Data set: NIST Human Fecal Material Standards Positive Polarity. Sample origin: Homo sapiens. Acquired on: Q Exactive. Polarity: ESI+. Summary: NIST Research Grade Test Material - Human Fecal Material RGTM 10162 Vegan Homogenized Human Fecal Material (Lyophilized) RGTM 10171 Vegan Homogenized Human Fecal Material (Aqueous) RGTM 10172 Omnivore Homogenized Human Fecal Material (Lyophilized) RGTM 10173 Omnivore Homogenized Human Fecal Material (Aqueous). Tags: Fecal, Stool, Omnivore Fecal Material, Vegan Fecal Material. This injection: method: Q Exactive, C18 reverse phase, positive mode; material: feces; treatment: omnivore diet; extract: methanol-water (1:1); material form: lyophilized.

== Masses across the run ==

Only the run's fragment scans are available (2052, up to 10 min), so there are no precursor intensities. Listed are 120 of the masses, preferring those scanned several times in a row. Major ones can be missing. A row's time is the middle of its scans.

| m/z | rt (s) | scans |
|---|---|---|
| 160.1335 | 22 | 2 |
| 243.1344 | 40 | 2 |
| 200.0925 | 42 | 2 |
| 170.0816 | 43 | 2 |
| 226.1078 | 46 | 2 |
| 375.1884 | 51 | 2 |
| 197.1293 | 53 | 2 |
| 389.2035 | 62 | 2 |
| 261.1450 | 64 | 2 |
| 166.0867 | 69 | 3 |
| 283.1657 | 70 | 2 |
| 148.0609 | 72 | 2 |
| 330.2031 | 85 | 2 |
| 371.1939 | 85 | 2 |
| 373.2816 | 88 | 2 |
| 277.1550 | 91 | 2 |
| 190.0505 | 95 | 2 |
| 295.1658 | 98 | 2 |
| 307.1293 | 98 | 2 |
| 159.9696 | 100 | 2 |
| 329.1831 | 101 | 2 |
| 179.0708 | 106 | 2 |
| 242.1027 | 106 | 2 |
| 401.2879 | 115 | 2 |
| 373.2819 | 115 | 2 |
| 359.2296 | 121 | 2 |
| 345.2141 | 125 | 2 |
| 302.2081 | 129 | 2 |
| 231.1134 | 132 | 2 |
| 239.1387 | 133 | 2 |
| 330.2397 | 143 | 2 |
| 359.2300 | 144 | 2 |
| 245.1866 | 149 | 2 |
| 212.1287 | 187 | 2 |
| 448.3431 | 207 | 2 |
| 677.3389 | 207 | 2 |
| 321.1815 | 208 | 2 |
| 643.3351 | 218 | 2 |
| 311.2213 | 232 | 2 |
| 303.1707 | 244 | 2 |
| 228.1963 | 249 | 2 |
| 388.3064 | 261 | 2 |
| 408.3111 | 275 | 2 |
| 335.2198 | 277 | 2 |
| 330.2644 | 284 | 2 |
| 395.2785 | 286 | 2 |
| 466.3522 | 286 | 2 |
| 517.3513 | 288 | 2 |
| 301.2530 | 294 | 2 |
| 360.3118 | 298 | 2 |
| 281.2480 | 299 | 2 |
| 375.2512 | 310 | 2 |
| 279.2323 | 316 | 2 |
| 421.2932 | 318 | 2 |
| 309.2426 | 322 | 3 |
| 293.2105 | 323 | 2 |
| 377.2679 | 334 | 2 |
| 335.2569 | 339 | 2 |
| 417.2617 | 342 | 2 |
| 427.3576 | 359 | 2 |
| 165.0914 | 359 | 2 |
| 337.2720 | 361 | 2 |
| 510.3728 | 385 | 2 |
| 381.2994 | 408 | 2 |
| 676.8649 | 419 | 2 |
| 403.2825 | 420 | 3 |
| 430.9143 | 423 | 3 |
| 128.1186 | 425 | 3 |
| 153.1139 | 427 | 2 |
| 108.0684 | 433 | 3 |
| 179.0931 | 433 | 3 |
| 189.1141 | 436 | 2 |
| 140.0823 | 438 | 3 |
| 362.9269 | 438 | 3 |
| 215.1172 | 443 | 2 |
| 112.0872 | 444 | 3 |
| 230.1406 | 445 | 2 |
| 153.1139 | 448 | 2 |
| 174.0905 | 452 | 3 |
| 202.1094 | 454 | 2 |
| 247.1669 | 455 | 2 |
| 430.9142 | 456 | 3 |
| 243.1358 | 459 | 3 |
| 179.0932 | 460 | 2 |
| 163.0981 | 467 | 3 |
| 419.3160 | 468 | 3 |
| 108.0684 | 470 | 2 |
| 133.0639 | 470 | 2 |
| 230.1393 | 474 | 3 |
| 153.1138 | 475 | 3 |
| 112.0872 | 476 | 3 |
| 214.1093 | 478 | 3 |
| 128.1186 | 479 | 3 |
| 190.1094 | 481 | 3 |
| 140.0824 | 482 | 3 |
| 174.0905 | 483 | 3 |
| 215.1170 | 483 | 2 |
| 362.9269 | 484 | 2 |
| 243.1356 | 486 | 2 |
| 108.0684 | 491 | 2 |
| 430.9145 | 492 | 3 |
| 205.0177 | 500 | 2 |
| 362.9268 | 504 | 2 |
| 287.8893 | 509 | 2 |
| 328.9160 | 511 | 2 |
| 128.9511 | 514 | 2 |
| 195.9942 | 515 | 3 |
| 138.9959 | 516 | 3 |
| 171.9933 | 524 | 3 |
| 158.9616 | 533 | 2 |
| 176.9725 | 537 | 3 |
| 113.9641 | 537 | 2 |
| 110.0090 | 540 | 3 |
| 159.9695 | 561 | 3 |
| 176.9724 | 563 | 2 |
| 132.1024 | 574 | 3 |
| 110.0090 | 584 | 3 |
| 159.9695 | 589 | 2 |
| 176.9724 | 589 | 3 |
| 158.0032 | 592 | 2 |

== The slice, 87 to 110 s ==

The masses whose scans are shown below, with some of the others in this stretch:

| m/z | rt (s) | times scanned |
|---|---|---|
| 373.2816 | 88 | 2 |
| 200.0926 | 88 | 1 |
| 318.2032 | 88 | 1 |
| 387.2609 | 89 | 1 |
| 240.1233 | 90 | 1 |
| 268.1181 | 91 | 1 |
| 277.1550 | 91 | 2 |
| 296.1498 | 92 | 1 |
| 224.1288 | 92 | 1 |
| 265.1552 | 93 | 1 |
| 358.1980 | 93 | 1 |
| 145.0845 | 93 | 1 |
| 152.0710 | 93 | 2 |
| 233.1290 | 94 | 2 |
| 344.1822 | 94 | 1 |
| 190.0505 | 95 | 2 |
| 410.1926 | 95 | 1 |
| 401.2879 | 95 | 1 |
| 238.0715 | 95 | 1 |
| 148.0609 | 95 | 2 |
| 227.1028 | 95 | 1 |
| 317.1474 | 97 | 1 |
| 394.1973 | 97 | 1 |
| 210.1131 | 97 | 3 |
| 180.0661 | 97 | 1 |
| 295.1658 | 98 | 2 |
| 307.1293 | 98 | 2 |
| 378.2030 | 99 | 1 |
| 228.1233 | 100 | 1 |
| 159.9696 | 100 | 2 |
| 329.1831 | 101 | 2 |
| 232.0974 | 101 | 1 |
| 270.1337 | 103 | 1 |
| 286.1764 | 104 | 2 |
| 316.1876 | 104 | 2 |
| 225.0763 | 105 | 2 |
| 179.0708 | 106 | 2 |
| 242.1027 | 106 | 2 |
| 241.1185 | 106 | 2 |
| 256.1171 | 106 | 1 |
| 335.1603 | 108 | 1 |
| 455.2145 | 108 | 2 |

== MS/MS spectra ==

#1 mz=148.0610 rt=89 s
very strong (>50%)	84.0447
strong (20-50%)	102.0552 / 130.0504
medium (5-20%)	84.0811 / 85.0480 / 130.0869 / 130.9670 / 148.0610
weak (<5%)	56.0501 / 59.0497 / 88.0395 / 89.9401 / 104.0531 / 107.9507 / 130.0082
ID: Level 2: glutamic acid | C5H9NO4 | [M+H]+ | NC(CCC(=O)O)C(=O)O Regioisomers cannot be ruled out by MS2. Class: Carboxylic acids and derivatives.
Peak assignments: 148.0610 C5H10NO4+ precursor | 130.0504 C5H8NO3+ (H2O lost) | 102.0552 C4H8NO2+ (CH2O2 lost) | 84.0447 C4H6NO+ (CH2O2 + H2O lost) | 56.0501 C3H6N+ (C2H4O4 lost)

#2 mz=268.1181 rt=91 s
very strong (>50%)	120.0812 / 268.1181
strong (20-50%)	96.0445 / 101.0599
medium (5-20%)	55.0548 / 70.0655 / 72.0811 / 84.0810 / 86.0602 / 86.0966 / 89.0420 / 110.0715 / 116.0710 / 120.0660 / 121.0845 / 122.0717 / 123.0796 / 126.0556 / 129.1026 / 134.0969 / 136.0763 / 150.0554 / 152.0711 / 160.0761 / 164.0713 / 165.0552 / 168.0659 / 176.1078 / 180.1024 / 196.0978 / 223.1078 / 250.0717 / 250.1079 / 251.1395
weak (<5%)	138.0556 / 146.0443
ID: Ion C13H18NO5+, likely [M+H]+ of C13H17NO5; structure open.
Peak assignments: 268.1181 C13H18NO5+ precursor | 250.1079 C13H16NO4+ (H2O lost) | 196.0978 C10H14NO3+ (C3H4O2 lost) | 180.1024 C10H14NO2+ (C3H4O3 lost) | 176.1078 C11H14NO+ (C2H4O4 lost) | 168.0659 C8H10NO3+ | 165.0552 C9H9O3+ | 164.0713 C9H10NO2+ | 160.0761 C10H10NO+ | 152.0711 C8H10NO2+ | 150.0554 C8H8NO2+ | 146.0443 C5H8NO4+ | 138.0556 C7H8NO2+ | 136.0763 C8H10NO+ | 134.0969 C9H12N+ | 126.0556 C6H8NO2+ | 120.0812 C8H10N+ | 120.0660 C4H10NO3+ | 116.0710 C5H10NO2+ | 101.0599 C5H9O2+ | 96.0445 C5H6NO+ | 86.0966 C5H12N+ | 86.0602 C4H8NO+ | 84.0810 C5H10N+ | 72.0811 C4H10N+ | 70.0655 C4H8N+ | 55.0548 C4H7+

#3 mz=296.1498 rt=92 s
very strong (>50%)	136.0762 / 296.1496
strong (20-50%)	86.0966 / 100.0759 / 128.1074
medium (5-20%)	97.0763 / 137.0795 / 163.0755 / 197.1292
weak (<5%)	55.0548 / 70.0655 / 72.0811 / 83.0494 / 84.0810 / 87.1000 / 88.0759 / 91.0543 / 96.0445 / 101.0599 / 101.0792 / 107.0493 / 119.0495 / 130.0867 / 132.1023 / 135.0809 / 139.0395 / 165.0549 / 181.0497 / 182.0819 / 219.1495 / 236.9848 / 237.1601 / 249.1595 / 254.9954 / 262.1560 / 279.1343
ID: Ion C15H22NO5+, likely [M+H]+ of C15H21NO5; structure open.
Peak assignments: 296.1496 C15H22NO5+ precursor | 182.0819 C9H12NO3+ | 163.0755 C10H11O2+ | 136.0762 C8H10NO+ | 130.0867 C6H12NO2+ | 128.1074 C7H14NO+ | 119.0495 C8H7O+ | 101.0599 C5H9O2+ | 100.0759 C5H10NO+ | 86.0966 C5H12N+ | 84.0810 C5H10N+ | 72.0811 C4H10N+ | 55.0548 C4H7+

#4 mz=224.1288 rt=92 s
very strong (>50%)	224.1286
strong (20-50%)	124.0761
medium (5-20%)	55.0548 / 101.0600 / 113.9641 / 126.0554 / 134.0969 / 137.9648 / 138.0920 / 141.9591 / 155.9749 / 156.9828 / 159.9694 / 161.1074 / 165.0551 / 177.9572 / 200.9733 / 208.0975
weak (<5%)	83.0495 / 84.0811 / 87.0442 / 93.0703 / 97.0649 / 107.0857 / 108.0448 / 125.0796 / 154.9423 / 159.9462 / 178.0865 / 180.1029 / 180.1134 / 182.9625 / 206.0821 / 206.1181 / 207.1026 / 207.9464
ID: Composition C12H18NO3+; not identified further.
Peak assignments: 224.1286 C12H18NO3+ precursor | 208.0975 C11H14NO3+ (CH4 lost) | 207.1026 C12H15O3+ (NH3 lost) | 206.1181 C12H16NO2+ (H2O lost) | 180.1029 C10H14NO2+ (C2H4O lost) | 178.0865 C10H12NO2+ (C2H6O lost) | 165.0551 C9H9O3+ (C3H9N lost) | 138.0920 C8H12NO+ (C4H6O2 lost) | 134.0969 C9H12N+ (C3H6O3 lost) | 126.0554 C6H8NO2+ (C6H10O lost) | 124.0761 C7H10NO+ | 108.0448 C6H6NO+ | 107.0857 C8H11+ | 101.0600 C5H9O2+ | 97.0649 C6H9O+ | 93.0703 C7H9+ | 87.0442 C4H7O2+ | 84.0811 C5H10N+ | 83.0495 C5H7O+ | 55.0548 C4H7+

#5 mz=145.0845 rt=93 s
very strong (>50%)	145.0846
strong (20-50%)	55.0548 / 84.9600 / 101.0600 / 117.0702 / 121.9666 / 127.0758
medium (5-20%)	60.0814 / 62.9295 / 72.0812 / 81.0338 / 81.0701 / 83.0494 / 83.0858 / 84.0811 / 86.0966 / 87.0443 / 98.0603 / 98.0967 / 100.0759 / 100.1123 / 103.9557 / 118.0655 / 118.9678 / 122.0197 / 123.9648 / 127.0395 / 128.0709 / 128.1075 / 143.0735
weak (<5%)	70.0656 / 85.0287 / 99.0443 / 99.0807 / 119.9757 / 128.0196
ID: Small ions: 127.0758 C7H11O2+, 101.0600 C5H9O2+, 100.0759 C5H10NO+, 99.0807 C6H11O+, 99.0443 C5H7O2+, 98.0603 C5H8NO+, 87.0443 C4H7O2+, 85.0287 C4H5O2+, 84.0811 C5H10N+, 83.0858 C6H11+, 83.0494 C5H7O+, 81.0701 C6H9+, 72.0812 C4H10N+, 70.0656 C4H8N+. Possible markers: 85.0287 (the acylcarnitine marker), 84.0811 (lysine or pipecolate immonium), 70.0656 (proline immonium). No confident formula. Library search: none.

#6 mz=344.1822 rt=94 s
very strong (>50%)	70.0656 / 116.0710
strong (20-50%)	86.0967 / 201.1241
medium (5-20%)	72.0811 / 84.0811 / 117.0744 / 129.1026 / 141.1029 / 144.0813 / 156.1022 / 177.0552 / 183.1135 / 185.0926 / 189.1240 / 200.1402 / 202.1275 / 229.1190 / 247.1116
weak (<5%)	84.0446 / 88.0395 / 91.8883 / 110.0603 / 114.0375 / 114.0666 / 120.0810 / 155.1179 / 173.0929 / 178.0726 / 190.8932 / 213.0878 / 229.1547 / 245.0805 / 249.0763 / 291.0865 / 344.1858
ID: [M+H]+ of C15H25N3O6; a weak lead is Asp-Ile-Pro, CCC(C)C(NC(=O)C(N)CC(=O)O)C(=O)N1CCCC1C(=O)O or something close to it.
Peak assignments: 344.1858 C15H26N3O6+ precursor | 229.1190 C10H17N2O4+ | 213.0878 C9H13N2O4+ | 201.1241 C9H17N2O3+ | 200.1402 C9H18N3O2+ | 189.1240 C8H17N2O3+ | 185.0926 C8H13N2O3+ | 183.1135 C9H15N2O2+ | 177.0552 C10H9O3+ | 156.1022 C8H14NO2+ | 144.0813 C10H10N+ | 141.1029 C7H13N2O+ | 129.1026 C6H13N2O+ | 116.0710 C5H10NO2+ | 88.0395 C3H6NO2+ | 86.0967 C5H12N+ | 84.0811 C5H10N+ | 72.0811 C4H10N+ | 70.0656 C4H8N+

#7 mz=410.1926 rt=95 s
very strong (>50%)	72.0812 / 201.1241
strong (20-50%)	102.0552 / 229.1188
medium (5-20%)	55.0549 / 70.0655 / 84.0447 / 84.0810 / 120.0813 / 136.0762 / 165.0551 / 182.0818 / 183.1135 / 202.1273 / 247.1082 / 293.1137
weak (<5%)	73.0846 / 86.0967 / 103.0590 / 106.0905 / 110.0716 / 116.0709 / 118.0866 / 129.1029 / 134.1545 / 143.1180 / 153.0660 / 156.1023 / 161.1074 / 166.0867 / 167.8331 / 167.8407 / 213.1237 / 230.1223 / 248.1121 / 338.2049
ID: Ion C19H28N3O7+, likely [M+H]+ of C19H27N3O7; structure open. Class: Polypeptides.
Chance of each structure for C19H27N3O7 [M+H]+: Val-Glu-Tyr, CC(C)C(N)C(=O)NC(CCC(=O)O)C(=O)NC(Cc1ccc(O)cc1)C(=O)O: 0.44 | Glu-Val-Tyr, CC(C)C(NC(=O)C(N)CCC(=O)O)C(=O)NC(Cc1ccc(O)cc1)C(=O)O: 0.05 | not listed: 0.51
Peak assignments: 293.1137 C14H17N2O5+ | 247.1082 C13H15N2O3+ | 229.1188 C10H17N2O4+ | 201.1241 C9H17N2O3+ | 183.1135 C9H15N2O2+ | 182.0818 C9H12NO3+ | 165.0551 C9H9O3+ | 136.0762 C8H10NO+ | 120.0813 C8H10N+ | 102.0552 C4H8NO2+ | 84.0810 C5H10N+ | 84.0447 C4H6NO+ | 72.0812 C4H10N+ | 70.0655 C4H8N+ | 55.0549 C4H7+

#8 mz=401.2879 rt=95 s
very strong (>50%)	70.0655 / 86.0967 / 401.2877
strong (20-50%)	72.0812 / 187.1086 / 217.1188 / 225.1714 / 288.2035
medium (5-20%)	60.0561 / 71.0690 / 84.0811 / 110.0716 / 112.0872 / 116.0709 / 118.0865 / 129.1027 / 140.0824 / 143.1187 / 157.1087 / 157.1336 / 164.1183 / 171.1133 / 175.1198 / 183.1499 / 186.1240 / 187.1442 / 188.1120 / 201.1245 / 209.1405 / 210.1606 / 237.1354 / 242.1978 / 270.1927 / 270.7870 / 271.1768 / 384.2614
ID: Ion C18H37N6O4+, likely [M+H]+ of C18H36N6O4; structure open.
Chance of each structure for C18H36N6O4 [M+H]+: Arg-Ile-Ile, CCC(C)C(NC(=O)C(NC(=O)C(N)CCCN=C(N)N)C(C)CC)C(=O)O: 0.08 | Arg-Ile-Leu, CCC(C)C(NC(=O)C(N)CCCN=C(N)N)C(=O)NC(CC(C)C)C(=O)O: 0.04 | Arg-Leu-Ile, CCC(C)C(NC(=O)C(CC(C)C)NC(=O)C(N)CCCN=C(N)N)C(=O)O: 0.04 | not listed: 0.84
Peak assignments: 401.2877 C18H37N6O4+ precursor | 384.2614 C18H34N5O4+ (NH3 lost) | 288.2035 C12H26N5O3+ | 271.1768 C12H23N4O3+ | 270.1927 C12H24N5O2+ | 242.1978 C11H24N5O+ | 225.1714 C11H21N4O+ | 217.1188 C9H17N2O4+ | 210.1606 C11H20N3O+ | 209.1405 C10H17N4O+ | 201.1245 C9H17N2O3+ | 187.1442 C9H19N2O2+ | 187.1086 C8H15N2O3+ | 186.1240 C8H16N3O2+ | 183.1499 C10H19N2O+ | 175.1198 C6H15N4O2+ | 171.1133 C8H15N2O2+ | 164.1183 C9H14N3+ | 157.1336 C8H17N2O+ | 157.1087 C6H13N4O+ | 143.1187 C7H15N2O+ | 140.0824 C6H10N3O+ | 129.1027 C6H13N2O+ | 118.0865 C5H12NO2+ | 116.0709 C5H10NO2+ | 112.0872 C5H10N3+ | 110.0716 C5H8N3+ | 86.0967 C5H12N+ | 84.0811 C5H10N+ | 72.0812 C4H10N+ | 70.0655 C4H8N+

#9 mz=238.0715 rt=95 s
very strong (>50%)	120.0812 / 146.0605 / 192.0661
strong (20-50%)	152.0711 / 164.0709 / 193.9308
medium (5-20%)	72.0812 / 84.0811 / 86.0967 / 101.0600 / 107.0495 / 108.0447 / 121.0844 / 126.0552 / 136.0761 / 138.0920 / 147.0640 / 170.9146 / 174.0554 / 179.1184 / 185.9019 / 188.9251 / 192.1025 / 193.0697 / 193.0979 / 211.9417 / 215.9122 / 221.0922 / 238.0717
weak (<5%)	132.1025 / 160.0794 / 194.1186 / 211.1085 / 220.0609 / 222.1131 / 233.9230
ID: Ion C11H12NO5+, likely [M+H]+ of C11H11NO5; structure open.
Chance of each structure for C11H11NO5 [M+H]+: N-(carboxycarbonyl)-phenylalanine, O=C(O)C(=O)NC(Cc1ccccc1)C(=O)O: 0.46 | not listed: 0.54
Peak assignments: 238.0717 C11H12NO5+ precursor | 220.0609 C11H10NO4+ (H2O lost) | 192.0661 C10H10NO3+ (CH2O2 lost) | 174.0554 C10H8NO2+ (CH2O2 + H2O lost) | 164.0709 C9H10NO2+ (C2H2O3 lost) | 152.0711 C8H10NO2+ (C3H2O3 lost) | 146.0605 C9H8NO+ (C2H4O4 lost) | 138.0920 C8H12NO+ (C3O4 lost) | 136.0761 C8H10NO+ | 126.0552 C6H8NO2+ | 120.0812 C8H10N+ | 108.0447 C6H6NO+ | 107.0495 C7H7O+ | 101.0600 C5H9O2+

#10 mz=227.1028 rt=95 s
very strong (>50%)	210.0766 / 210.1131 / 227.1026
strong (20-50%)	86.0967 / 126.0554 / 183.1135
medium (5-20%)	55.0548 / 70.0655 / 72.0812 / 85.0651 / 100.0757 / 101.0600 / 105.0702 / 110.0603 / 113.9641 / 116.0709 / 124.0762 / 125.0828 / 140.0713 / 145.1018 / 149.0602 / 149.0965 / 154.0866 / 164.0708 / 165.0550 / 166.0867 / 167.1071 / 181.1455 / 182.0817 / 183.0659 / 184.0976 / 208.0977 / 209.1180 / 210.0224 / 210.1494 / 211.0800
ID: Best ion formula, uncertain: C10H15N2O4+. Possibly formed in the source.
Peak assignments: 227.1026 C10H15N2O4+ precursor | 210.0766 C10H12NO4+ (NH3 lost) | 184.0976 C9H14NO3+ (HNCO lost) | 183.1135 C9H15N2O2+ (CO2 lost) | 183.0659 C9H11O4+ (CH4N2 lost) | 182.0817 C9H12NO3+ (CH3NO lost) | 166.0867 C9H12NO2+ (CH3NO2 lost) | 165.0550 C9H9O3+ (CH6N2O lost) | 164.0708 C9H10NO2+ (CH5NO2 lost) | 154.0866 C8H12NO2+ (C2H3NO2 lost) | 149.0602 C9H9O2+ (CH6N2O2 lost) | 140.0713 C7H10NO2+ (C3H5NO2 lost) | 126.0554 C6H8NO2+ | 124.0762 C7H10NO+ | 116.0709 C5H10NO2+ | 110.0603 C6H8NO+ | 105.0702 C8H9+ | 101.0600 C5H9O2+ | 100.0757 C5H10NO+ | 86.0967 C5H12N+ | 85.0651 C5H9O+ | 72.0812 C4H10N+ | 70.0655 C4H8N+ | 55.0548 C4H7+

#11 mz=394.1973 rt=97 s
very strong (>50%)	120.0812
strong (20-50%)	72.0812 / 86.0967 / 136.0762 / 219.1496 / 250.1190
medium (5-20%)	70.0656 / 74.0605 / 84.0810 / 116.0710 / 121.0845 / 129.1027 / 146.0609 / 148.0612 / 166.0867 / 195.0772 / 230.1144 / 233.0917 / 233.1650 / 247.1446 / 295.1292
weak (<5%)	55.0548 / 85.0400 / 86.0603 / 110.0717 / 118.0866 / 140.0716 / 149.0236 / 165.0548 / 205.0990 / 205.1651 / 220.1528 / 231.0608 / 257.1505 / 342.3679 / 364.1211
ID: [M+H]+ of C19H27N3O6; a weak lead is Val-Phe-Glu, CC(C)C(N)C(=O)NC(Cc1ccccc1)C(=O)NC(CCC(=O)O)C(=O)O or something close to it.
Peak assignments: 295.1292 C14H19N2O5+ (C5H9NO lost) | 257.1505 C12H21N2O4+ | 250.1190 C12H16N3O3+ | 247.1446 C14H19N2O2+ | 233.1650 C14H21N2O+ | 230.1144 C9H16N3O4+ | 219.1496 C13H19N2O+ | 195.0772 C9H11N2O3+ | 166.0867 C9H12NO2+ | 165.0548 C9H9O3+ | 149.0236 C8H5O3+ | 148.0612 C5H10NO4+ | 146.0609 C9H8NO+ | 140.0716 C7H10NO2+ | 136.0762 C8H10NO+ | 129.1027 C6H13N2O+ | 120.0812 C8H10N+ | 118.0866 C5H12NO2+ | 116.0710 C5H10NO2+ | 110.0717 C5H8N3+ | 86.0967 C5H12N+ | 86.0603 C4H8NO+ | 85.0400 C3H5N2O+ | 84.0810 C5H10N+ | 74.0605 C3H8NO+ | 72.0812 C4H10N+ | 70.0656 C4H8N+ | 55.0548 C4H7+

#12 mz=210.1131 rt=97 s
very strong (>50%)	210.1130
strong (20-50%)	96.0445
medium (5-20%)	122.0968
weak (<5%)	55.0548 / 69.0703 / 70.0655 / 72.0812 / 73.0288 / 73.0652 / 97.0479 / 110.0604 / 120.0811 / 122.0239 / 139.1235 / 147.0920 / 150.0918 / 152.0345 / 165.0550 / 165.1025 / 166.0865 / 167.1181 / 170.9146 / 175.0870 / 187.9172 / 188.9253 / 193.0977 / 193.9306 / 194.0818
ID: Composition C11H16NO3+; not identified further.
Peak assignments: 210.1130 C11H16NO3+ precursor | 194.0818 C10H12NO3+ (CH4 lost) | 152.0345 C7H6NO3+ (C4H10 lost) | 150.0918 C9H12NO+ (C2H4O2 lost) | 122.0968 C8H12N+ (C3H4O3 lost) | 120.0811 C8H10N+ (C3H6O3 lost) | 96.0445 C5H6NO+ | 73.0652 C4H9O+ | 73.0288 C3H5O2+ | 72.0812 C4H10N+ | 69.0703 C5H9+

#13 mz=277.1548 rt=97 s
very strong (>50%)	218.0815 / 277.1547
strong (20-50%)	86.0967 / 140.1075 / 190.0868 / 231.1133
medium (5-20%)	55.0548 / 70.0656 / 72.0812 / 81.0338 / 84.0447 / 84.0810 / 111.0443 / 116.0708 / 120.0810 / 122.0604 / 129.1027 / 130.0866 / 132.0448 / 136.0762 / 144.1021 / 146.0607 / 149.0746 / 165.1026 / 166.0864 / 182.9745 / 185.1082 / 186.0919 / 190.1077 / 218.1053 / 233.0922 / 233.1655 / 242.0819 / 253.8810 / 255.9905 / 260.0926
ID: Best ion formula, uncertain: C15H21N2O3+.
Peak assignments: 277.1547 C15H21N2O3+ precursor | 233.1655 C14H21N2O+ (CO2 lost) | 233.0922 C12H13N2O3+ (C3H8 lost) | 231.1133 C13H15N2O2+ (C2H6O lost) | 218.1053 C12H14N2O2+• | 218.0815 C12H12NO3+ (C3H9N lost) | 190.0868 C11H12NO2+ (C4H9NO lost) | 186.0919 C12H12NO+ (C3H9NO2 lost) | 185.1082 C12H13N2+ (C3H8O3 lost) | 166.0864 C9H12NO2+ | 165.1026 C9H13N2O+ | 146.0607 C9H8NO+ | 144.1021 C7H14NO2+ | 140.1075 C8H14NO+ | 136.0762 C8H10NO+ | 132.0448 C8H6NO+ | 130.0866 C6H12NO2+ | 129.1027 C6H13N2O+ | 122.0604 C7H8NO+ | 120.0810 C8H10N+ | 116.0708 C5H10NO2+ | 111.0443 C6H7O2+ | 86.0967 C5H12N+ | 84.0810 C5H10N+ | 84.0447 C4H6NO+ | 81.0338 C5H5O+ | 72.0812 C4H10N+ | 70.0656 C4H8N+ | 55.0548 C4H7+

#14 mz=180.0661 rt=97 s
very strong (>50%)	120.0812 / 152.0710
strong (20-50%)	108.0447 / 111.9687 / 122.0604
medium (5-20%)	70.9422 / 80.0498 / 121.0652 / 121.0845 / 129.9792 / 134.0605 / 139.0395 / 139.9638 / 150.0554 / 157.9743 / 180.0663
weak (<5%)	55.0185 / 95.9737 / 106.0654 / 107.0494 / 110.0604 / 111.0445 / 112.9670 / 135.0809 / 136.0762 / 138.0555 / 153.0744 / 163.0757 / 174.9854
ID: Best ion formula, uncertain: C9H10NO3+.
Chance of each structure for C9H9NO3 [M+H]+: CC1C(=O)OCc2ccc(C=O)n21: 0.22 | not listed: 0.78
Peak assignments: 180.0663 C9H10NO3+ precursor | 152.0710 C8H10NO2+ (CO lost) | 150.0554 C8H8NO2+ (CH2O lost) | 139.0395 C7H7O3+ (C2H3N lost) | 134.0605 C8H8NO+ (CH2O2 lost) | 122.0604 C7H8NO+ (C2H2O2 lost) | 121.0652 C8H9O+ (CHNO2 lost) | 111.0445 C6H7O2+ (C3H3NO lost) | 110.0604 C6H8NO+ (C3H2O2 lost) | 108.0447 C6H6NO+ (C3H4O2 lost) | 107.0494 C7H7O+ (C2H3NO2 lost) | 80.0498 C5H6N+ | 55.0185 C3H3O+

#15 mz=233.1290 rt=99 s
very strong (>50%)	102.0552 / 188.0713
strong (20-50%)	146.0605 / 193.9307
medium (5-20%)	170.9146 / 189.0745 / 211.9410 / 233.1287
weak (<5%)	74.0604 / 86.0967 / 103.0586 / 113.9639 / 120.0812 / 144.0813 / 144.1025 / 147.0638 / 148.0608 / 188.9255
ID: [M+H]+ of C13H16N2O2, probably 2-(dimethylamino)-3-(1H-indol-3-yl)propanoic acid, CN(C)C(Cc1c[nH]c2ccccc12)C(=O)O. Class: Indoles and derivatives.
Chance of each structure for C13H16N2O2 [M+H]+: 2-(dimethylamino)-3-(1H-indol-3-yl)propanoic acid, CN(C)C(Cc1c[nH]c2ccccc12)C(=O)O: 0.71 | not listed: 0.29
Peak assignments: 233.1287 C13H17N2O2+ precursor | 188.0713 C11H10NO2+ (C2H7N lost) | 146.0605 C9H8NO+ (C4H9NO lost) | 144.0813 C10H10N+ (C3H7NO2 lost) | 102.0552 C4H8NO2+

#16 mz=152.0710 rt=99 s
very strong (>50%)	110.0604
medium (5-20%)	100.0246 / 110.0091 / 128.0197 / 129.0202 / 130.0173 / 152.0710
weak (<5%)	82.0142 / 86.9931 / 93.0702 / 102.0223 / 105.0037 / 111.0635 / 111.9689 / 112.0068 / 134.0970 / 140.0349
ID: [M+H]+ of C8H9NO2; probably Acetaminophen, CC(=O)Nc1ccc(O)cc1 or a near isomer. Class: Phenols.
Chance of each structure for C8H9NO2 [M+H]+: Acetaminophen, CC(=O)Nc1ccc(O)cc1: 0.23 | not listed: 0.77
Peak assignments: 152.0710 C8H10NO2+ precursor | 110.0604 C6H8NO+ (C2H2O lost)

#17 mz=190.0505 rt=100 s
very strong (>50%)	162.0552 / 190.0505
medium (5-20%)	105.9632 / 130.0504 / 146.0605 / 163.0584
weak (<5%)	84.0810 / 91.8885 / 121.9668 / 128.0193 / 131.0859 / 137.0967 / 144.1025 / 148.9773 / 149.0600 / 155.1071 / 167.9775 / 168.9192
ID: [M+H]+ of C10H7NO3, probably Kynurenic acid, O=C(O)c1cc(=O)c2ccccc2[nH]1. A better scan would help confirm this.
Chance of each structure for C10H7NO3 [M+H]+: Kynurenic acid, O=C(O)c1cc(=O)c2ccccc2[nH]1: 0.72 | not listed: 0.28
Peak assignments: 190.0505 C10H8NO3+ precursor | 162.0552 C9H8NO2+ (CO lost) | 146.0605 C9H8NO+ (CO2 lost)

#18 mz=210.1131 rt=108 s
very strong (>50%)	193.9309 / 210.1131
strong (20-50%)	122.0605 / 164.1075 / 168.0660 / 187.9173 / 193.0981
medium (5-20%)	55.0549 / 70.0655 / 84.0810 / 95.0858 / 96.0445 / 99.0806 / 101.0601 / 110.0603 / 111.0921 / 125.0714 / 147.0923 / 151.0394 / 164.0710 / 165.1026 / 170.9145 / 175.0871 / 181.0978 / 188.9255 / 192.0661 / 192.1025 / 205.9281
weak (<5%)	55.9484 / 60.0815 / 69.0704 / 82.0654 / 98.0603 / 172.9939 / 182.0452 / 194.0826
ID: Best ion formula, uncertain: C11H16NO3+.

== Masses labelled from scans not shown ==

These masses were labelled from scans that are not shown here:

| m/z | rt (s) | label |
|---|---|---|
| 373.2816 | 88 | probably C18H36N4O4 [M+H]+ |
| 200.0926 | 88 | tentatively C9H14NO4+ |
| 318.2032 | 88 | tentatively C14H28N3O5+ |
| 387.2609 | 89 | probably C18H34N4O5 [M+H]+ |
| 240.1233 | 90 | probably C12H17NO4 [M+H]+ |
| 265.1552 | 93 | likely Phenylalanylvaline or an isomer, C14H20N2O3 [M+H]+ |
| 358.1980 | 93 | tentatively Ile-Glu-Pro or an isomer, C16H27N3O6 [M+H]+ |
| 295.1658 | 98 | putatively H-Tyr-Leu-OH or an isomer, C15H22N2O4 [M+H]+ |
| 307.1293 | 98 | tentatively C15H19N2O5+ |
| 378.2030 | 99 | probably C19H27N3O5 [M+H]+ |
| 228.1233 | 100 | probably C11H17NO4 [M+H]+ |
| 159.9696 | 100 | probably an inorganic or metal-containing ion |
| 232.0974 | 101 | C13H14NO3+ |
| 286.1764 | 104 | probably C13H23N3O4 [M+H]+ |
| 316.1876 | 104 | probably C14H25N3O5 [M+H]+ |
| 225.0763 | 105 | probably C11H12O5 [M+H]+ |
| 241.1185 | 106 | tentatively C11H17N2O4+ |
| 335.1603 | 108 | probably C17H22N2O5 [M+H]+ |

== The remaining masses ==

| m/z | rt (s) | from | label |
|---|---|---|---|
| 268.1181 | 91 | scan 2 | probably C13H17NO5 [M+H]+ |
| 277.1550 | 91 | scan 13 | tentatively C15H21N2O3+ |
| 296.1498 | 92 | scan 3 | probably C15H21NO5 [M+H]+ |
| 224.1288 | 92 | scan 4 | C12H18NO3+ |
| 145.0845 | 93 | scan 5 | unknown |
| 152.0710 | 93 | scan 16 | likely Acetaminophen or an isomer, C8H9NO2 [M+H]+ |
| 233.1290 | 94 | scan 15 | likely 2-(dimethylamino)-3-(1H-indol-3-yl)propanoic acid, C13H16N2O2 [M+H]+ |
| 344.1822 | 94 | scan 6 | tentatively Asp-Ile-Pro or an isomer, C15H25N3O6 [M+H]+ |
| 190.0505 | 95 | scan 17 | likely Kynurenic acid, C10H7NO3 [M+H]+ |
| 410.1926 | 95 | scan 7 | probably C19H27N3O7 [M+H]+ |
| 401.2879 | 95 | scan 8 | probably C18H36N6O4 [M+H]+ |
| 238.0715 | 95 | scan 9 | probably C11H11NO5 [M+H]+ |
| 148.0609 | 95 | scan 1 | putatively glutamic acid, C5H9NO4 [M+H]+ |
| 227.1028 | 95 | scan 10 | tentatively C10H15N2O4+ |
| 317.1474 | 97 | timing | probably [M+Na]+ of the molecule that gives 295.1658 (putatively H-Tyr-Leu-OH or an isomer) |
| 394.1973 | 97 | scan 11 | tentatively Val-Phe-Glu or an isomer, C19H27N3O6 [M+H]+ |
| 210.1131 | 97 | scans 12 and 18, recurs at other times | C11H16NO3+ (perhaps background, or a peak's tail) |
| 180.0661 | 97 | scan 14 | tentatively C9H10NO3+ |
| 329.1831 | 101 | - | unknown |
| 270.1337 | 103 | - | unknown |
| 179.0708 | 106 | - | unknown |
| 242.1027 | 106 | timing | probably [M+NH4]+ of the molecule that gives 225.0763 (C11H12O5) |
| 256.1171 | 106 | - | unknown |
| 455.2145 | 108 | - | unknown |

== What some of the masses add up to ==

- At 98 s, 2 masses probably come from one molecule, putatively H-Tyr-Leu-OH or an isomer (C15H22N2O4): 295.1658 [M+H]+ and 317.1474 [M+Na]+.
- At 105 s, 2 masses probably come from one molecule, C11H12O5: 225.0763 [M+H]+ and 242.1027 [M+NH4]+.